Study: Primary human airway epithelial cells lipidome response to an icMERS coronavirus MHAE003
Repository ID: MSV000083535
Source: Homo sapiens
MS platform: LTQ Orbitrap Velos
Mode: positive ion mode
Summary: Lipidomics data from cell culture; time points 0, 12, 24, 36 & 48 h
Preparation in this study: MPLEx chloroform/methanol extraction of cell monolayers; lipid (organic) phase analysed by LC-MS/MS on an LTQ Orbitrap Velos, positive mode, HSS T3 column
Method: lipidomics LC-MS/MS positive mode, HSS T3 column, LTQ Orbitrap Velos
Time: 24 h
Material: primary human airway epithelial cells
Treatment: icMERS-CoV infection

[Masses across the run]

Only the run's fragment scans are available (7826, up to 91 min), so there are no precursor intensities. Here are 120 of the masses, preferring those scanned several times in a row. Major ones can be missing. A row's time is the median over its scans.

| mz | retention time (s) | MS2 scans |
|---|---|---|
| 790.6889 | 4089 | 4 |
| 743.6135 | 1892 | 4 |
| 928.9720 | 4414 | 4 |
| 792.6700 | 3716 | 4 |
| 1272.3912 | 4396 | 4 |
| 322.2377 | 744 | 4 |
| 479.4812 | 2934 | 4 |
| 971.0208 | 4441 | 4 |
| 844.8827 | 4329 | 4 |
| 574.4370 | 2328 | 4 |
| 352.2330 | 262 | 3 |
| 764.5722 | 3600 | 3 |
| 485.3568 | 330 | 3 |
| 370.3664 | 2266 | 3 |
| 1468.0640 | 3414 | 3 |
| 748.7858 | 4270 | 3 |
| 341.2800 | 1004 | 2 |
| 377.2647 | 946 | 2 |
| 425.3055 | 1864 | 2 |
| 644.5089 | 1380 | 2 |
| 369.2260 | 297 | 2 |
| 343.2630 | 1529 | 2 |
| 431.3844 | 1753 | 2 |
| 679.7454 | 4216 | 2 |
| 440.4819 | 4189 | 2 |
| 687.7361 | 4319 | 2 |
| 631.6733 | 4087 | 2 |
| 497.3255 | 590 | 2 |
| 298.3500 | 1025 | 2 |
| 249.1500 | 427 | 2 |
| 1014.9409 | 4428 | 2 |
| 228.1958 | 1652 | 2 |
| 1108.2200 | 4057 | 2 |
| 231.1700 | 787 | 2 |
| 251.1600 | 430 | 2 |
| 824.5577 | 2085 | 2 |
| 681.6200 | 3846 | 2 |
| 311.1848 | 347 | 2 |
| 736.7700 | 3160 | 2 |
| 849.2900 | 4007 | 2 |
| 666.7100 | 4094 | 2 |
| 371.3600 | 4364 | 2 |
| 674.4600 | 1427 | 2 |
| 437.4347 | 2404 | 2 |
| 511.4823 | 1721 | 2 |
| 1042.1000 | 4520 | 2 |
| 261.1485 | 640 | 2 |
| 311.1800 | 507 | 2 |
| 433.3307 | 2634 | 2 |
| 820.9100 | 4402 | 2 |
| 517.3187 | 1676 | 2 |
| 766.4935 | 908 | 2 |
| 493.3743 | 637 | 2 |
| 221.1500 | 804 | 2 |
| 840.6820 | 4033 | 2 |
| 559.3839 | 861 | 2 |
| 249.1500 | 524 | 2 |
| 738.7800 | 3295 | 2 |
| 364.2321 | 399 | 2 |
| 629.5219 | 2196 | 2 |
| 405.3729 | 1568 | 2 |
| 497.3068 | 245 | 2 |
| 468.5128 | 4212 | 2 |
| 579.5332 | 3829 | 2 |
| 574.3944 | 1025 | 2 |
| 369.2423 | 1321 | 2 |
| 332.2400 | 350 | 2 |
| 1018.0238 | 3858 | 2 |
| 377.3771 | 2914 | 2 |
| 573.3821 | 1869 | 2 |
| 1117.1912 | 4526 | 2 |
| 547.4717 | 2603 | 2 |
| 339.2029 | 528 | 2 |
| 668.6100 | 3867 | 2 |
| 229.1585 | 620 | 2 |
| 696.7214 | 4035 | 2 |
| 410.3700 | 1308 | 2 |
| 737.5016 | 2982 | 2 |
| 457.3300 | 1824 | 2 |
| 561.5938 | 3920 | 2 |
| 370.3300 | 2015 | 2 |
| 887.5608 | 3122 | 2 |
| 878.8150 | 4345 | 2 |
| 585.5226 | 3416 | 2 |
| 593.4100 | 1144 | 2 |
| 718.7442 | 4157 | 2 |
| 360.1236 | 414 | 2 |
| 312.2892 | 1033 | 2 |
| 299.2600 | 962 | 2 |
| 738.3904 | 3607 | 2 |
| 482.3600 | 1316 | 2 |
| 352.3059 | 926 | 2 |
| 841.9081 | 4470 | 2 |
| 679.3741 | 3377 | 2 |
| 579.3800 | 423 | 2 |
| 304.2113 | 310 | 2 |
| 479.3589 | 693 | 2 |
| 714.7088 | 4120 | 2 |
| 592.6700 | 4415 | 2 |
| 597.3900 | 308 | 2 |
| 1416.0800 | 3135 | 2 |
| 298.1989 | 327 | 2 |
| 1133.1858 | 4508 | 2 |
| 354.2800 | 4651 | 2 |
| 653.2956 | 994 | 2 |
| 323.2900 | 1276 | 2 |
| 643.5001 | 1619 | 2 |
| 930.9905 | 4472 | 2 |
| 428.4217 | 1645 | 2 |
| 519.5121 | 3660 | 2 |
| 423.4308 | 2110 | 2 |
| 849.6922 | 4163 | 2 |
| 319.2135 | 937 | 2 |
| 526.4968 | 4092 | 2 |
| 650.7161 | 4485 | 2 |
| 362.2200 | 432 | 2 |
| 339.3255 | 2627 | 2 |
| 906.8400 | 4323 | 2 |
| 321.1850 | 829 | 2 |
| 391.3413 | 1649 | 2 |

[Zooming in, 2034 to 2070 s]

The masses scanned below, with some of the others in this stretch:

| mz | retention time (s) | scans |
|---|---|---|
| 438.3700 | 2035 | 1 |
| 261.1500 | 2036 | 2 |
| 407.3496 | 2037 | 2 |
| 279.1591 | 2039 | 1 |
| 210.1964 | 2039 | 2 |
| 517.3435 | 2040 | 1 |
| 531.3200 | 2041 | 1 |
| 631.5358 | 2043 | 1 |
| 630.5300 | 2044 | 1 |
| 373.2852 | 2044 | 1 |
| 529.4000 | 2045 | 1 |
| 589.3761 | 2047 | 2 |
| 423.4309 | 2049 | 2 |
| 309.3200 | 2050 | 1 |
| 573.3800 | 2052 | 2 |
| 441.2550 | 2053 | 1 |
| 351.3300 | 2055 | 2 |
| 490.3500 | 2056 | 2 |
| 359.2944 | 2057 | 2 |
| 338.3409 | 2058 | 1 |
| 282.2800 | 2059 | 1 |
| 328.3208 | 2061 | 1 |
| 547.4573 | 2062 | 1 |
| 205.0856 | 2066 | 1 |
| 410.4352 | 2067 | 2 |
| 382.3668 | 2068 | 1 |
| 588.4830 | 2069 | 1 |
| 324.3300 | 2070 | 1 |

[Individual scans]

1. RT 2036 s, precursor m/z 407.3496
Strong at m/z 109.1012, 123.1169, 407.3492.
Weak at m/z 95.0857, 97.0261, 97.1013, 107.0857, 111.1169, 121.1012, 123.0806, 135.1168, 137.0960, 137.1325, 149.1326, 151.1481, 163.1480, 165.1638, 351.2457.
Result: Tentative composition C24H48NaO3+. Estimated probability 0.74.
Peaks: 95.0857 = C7H11+ | 97.0261 = C3H6NaO2+ | 97.1013 = C7H13+ | 107.0857 = C8H11+ | 109.1012 = C8H13+ | 111.1169 = C8H15+ | 121.1012 = C9H13+ | 123.0806 = C8H11O+ | 123.1169 = C9H15+ | 135.1168 = C10H15+ | 137.0960 = C9H13O+ | 137.1325 = C10H17+ | 149.1326 = C11H17+ | 151.1481 = C11H19+ | 163.1480 = C12H19+ | 165.1638 = C12H21+ | 407.3492 = precursor

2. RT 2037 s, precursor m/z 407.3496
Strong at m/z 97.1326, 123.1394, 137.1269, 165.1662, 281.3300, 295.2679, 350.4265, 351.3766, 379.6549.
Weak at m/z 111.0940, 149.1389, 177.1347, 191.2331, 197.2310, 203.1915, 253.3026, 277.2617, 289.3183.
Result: Tentative composition C24H48NaO3+. A better scan would help confirm this.

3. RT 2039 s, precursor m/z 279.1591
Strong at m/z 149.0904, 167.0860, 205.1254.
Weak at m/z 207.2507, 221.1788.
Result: Tentative composition C16H23O4+. Much of the strong signal is not assigned to this ion.

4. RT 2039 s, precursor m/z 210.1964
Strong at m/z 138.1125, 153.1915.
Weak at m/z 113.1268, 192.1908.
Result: Composition C12H24N3+; not identified further. A better scan would help confirm this. Much of the strong signal is not assigned to this ion.

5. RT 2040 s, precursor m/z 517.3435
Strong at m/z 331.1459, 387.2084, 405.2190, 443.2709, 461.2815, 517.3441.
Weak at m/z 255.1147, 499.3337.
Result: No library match. Candidate ion formulas, none certain: C31H50O4P+, score 0.41; C30H49N2O3S+, score 0.10; C33H45N2O3+, score 0.08. Precursor loses C4H8 to 461.2815.

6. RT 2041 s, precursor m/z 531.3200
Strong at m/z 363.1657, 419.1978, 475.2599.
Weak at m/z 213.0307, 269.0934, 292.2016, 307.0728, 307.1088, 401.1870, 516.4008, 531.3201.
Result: Tentative composition C31H48O5P+. Estimated probability 0.62.
Peaks: 213.0307 = C9H10O4P+ | 307.1088 = C16H20O4P+ | 419.1978 = C23H32O5P+ (loss of C8H16) | 475.2599 = C27H40O5P+ (loss of C4H8) | 531.3201 = precursor

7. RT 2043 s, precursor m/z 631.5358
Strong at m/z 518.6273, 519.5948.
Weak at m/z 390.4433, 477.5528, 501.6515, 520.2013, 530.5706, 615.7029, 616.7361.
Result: Likely inorganic or metal-containing ion. Estimated probability 0.65.

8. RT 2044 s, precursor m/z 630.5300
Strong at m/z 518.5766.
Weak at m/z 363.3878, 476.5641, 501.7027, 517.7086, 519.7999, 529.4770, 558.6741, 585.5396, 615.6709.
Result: Likely inorganic or metal-containing ion. A better scan would help confirm this. Estimated probability 0.74.

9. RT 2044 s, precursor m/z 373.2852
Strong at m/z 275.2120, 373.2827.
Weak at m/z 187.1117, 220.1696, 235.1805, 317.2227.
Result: Likely formula C23H36N2O2 ([M+H]+, ion C23H37N2O2+). Estimated probability 0.91.
Peaks: 235.1805 = C14H23N2O+ (loss of C9H14O) | 275.2120 = C17H27N2O+ (loss of C6H10O) | 373.2827 = precursor

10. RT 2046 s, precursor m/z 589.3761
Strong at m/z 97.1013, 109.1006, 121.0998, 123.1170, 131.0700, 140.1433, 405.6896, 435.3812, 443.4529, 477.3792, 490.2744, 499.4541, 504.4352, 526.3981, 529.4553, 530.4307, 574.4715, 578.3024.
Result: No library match. Formula: undetermined. Small ions: 140.1433 C9H18N+, 123.1170 C9H15+, 109.1006 C8H13+, 97.1013 C7H13+.

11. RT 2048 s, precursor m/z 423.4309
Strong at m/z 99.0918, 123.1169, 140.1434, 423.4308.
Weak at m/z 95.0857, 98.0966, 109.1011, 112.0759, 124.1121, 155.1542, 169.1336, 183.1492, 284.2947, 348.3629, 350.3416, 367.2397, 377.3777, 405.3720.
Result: [M+H]+ of C27H54N2O; a weak lead is N-(2,2,6,6-tetramethylpiperidin-4-yl)octadecanamide, CCCCCCCCCCCCCCCCCC(=O)NC1CC(C)(C)NC(C)(C)C1 or something close to it. Estimated probability 0.65.
Peaks: 98.0966 = C6H12N+ | 99.0918 = C5H11N2+ | 112.0759 = C6H10NO+ | 123.1169 = C9H15+ | 140.1434 = C9H18N+ | 155.1542 = C9H19N2+ | 284.2947 = C18H38NO+ (loss of C9H17N) | 350.3416 = C23H44NO+ (loss of C4H11N) | 377.3777 = C26H49O+ (loss of CH6N2) | 423.4308 = precursor

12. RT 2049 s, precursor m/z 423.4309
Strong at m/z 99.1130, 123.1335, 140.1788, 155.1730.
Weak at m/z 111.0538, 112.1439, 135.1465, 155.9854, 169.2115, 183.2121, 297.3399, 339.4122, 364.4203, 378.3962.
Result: Tentative composition C27H55N2O+. A better scan would help confirm this. Much of the strong signal is not assigned to this ion.

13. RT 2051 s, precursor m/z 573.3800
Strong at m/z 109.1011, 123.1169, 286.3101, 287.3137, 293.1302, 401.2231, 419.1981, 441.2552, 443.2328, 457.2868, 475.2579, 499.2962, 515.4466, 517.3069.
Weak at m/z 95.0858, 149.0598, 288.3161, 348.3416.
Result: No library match. Formula: undetermined. Small ions: 123.1169 C9H15+, 109.1011 C8H13+, 95.0858 C7H11+.

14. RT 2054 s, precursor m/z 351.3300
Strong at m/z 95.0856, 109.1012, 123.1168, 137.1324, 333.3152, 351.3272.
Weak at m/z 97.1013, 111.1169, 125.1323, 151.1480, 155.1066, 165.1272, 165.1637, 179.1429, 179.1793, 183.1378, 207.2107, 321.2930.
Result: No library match. Formula: undetermined. Small ions: 151.1480 C11H19+, 137.1324 C10H17+, 125.1323 C9H17+, 123.1168 C9H15+, 111.1169 C8H15+, 109.1012 C8H13+, 97.1013 C7H13+, 95.0856 C7H11+.

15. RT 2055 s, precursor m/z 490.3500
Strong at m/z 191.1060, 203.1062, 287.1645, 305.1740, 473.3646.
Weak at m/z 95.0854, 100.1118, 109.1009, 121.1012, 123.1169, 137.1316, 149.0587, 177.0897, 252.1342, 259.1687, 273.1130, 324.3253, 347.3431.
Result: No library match. Candidate ion formulas, none certain: C29H48NO5+, score 0.43. Small ions: 123.1169 C9H15+, 121.1012 C9H13+, 109.1009 C8H13+, 100.1118 C6H14N+, 95.0854 C7H11+.

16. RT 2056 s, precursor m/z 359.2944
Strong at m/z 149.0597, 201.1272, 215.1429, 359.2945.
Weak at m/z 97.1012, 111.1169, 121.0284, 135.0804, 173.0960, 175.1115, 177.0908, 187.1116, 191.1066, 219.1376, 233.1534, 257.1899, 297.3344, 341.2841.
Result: Formula only (level 4): ion C24H39O2+; adduct uncertain.
Peaks: 111.1169 = C8H15+ | 121.0284 = C7H5O2+ | 135.0804 = C9H11O+ | 149.0597 = C9H9O2+ | 173.0960 = C12H13O+ (loss of C12H26O) | 175.1115 = C12H15O+ (loss of C12H24O) | 187.1116 = C13H15O+ (loss of C11H24O) | 191.1066 = C12H15O2+ (loss of C12H24) | 201.1272 = C14H17O+ (loss of C10H22O) | 215.1429 = C15H19O+ (loss of C9H20O) | 219.1376 = C14H19O2+ (loss of C10H20) | 233.1534 = C15H21O2+ (loss of C9H18) | 359.2945 = precursor

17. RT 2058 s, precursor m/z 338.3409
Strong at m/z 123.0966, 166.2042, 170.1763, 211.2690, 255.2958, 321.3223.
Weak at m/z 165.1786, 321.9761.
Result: Tentative composition C22H44NO+. Much of the strong signal is not assigned to this ion.

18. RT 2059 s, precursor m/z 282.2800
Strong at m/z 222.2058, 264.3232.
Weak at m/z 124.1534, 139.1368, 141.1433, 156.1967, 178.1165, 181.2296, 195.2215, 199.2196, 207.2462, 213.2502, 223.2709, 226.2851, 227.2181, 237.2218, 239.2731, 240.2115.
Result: Tentative composition C18H36NO+. A better scan would help confirm this. Much of the strong signal is not assigned to this ion.

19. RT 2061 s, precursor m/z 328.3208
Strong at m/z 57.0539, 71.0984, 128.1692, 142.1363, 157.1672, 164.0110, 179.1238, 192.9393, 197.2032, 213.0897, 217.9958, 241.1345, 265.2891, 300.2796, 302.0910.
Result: Composition C20H42NO2+; not identified further. Much of the strong signal is not assigned to this ion.

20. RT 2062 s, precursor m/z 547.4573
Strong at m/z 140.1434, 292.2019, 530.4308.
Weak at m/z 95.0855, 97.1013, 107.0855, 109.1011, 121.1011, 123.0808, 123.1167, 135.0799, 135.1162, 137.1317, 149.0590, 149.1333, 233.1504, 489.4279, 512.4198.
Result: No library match. Candidate ion formulas, none certain: C32H59N4O3+, score 0.90. If C32H59N4O3+: fragments: 530.4308 C32H56N3O3+, 512.4198 C32H54N3O2+, 292.2019 C16H26N3O2+, 140.1434 C9H18N+, 123.1167 C9H15+, 121.1011 C9H13+, 109.1011 C8H13+, 97.1013 C7H13+, 95.0855 C7H11+. Precursor loses NH3 to 530.4308.

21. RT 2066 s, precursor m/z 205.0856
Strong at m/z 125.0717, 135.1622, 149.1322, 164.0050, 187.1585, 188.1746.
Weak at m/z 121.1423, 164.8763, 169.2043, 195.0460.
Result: Tentative composition C12H13O3+. A better scan would help confirm this. Much of the strong signal is not assigned to this ion.

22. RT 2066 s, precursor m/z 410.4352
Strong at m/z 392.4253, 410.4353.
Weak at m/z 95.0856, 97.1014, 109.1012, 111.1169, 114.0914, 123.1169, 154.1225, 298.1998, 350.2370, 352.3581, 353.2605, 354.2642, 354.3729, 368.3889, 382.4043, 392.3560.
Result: Likely formula C27H55NO ([M+H]+, ion C27H56NO+). Estimated probability 0.86.
Peaks: 97.1014 = C7H13+ | 109.1012 = C8H13+ | 111.1169 = C8H15+ | 114.0914 = C6H12NO+ | 123.1169 = C9H15+ | 352.3581 = C23H46NO+ (loss of C4H10) | 354.3729 = C23H48NO+ (loss of C4H8) | 368.3889 = C24H50NO+ (loss of C3H6) | 382.4043 = C25H52NO+ (loss of C2H4) | 392.4253 = C27H54N+ (loss of H2O) | 410.4353 = precursor

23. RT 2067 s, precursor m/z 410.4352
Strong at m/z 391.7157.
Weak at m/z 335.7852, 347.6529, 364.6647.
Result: Composition C27H56NO+; not identified further. A better scan would help confirm this. Much of the strong signal is not assigned to this ion.

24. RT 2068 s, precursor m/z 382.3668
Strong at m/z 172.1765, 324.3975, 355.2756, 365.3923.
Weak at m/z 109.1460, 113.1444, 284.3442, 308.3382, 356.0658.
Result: Tentative composition C24H48NO2+. A better scan would help confirm this. Much of the strong signal is not assigned to this ion.

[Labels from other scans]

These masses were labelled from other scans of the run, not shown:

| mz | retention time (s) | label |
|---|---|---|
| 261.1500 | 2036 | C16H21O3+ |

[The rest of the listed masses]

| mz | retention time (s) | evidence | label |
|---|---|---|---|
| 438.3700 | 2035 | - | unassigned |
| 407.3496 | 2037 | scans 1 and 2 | tentatively C24H48NaO3+ |
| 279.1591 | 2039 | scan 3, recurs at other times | tentatively C16H23O4+ (the spectrum may be mixed) (perhaps background, or a peak's tail) |
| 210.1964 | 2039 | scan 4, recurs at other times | probably C12H24N3+ (the spectrum may be mixed) (perhaps background, or a peak's tail) |
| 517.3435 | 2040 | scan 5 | unassigned |
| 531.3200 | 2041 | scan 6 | tentatively C31H48O5P+ |
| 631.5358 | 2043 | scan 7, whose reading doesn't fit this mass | unassigned |
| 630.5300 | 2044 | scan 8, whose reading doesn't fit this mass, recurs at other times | unassigned (perhaps background, or a peak's tail) |
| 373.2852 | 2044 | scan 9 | probably C23H36N2O2 [M+H]+ |
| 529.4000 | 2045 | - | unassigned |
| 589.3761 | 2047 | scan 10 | unassigned |
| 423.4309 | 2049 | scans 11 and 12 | tentatively N-(2,2,6,6-tetramethylpiperidin-4-yl)octadecanamide or an isomer, C27H54N2O [M+H]+, usually a lab contaminant |
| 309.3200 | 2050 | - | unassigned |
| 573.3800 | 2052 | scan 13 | unassigned |
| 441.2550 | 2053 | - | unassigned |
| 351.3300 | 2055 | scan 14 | unassigned |
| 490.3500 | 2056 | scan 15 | unassigned |
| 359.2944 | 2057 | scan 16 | C24H39O2+ |
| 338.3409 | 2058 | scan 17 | tentatively C22H44NO+ (the spectrum may be mixed) |
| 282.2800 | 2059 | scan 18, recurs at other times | tentatively C18H36NO+ (the spectrum may be mixed) (perhaps background, or a peak's tail) |
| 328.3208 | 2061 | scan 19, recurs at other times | probably C20H42NO2+ (the spectrum may be mixed) (perhaps background, or a peak's tail) |
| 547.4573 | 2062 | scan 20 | unassigned |
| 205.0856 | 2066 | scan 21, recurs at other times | tentatively C12H13O3+ (the spectrum may be mixed) (perhaps background, or a peak's tail) |
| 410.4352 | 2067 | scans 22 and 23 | probably C27H55NO [M+H]+ |
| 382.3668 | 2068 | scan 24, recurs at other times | tentatively C24H48NO2+ (the spectrum may be mixed) (perhaps background, or a peak's tail) |
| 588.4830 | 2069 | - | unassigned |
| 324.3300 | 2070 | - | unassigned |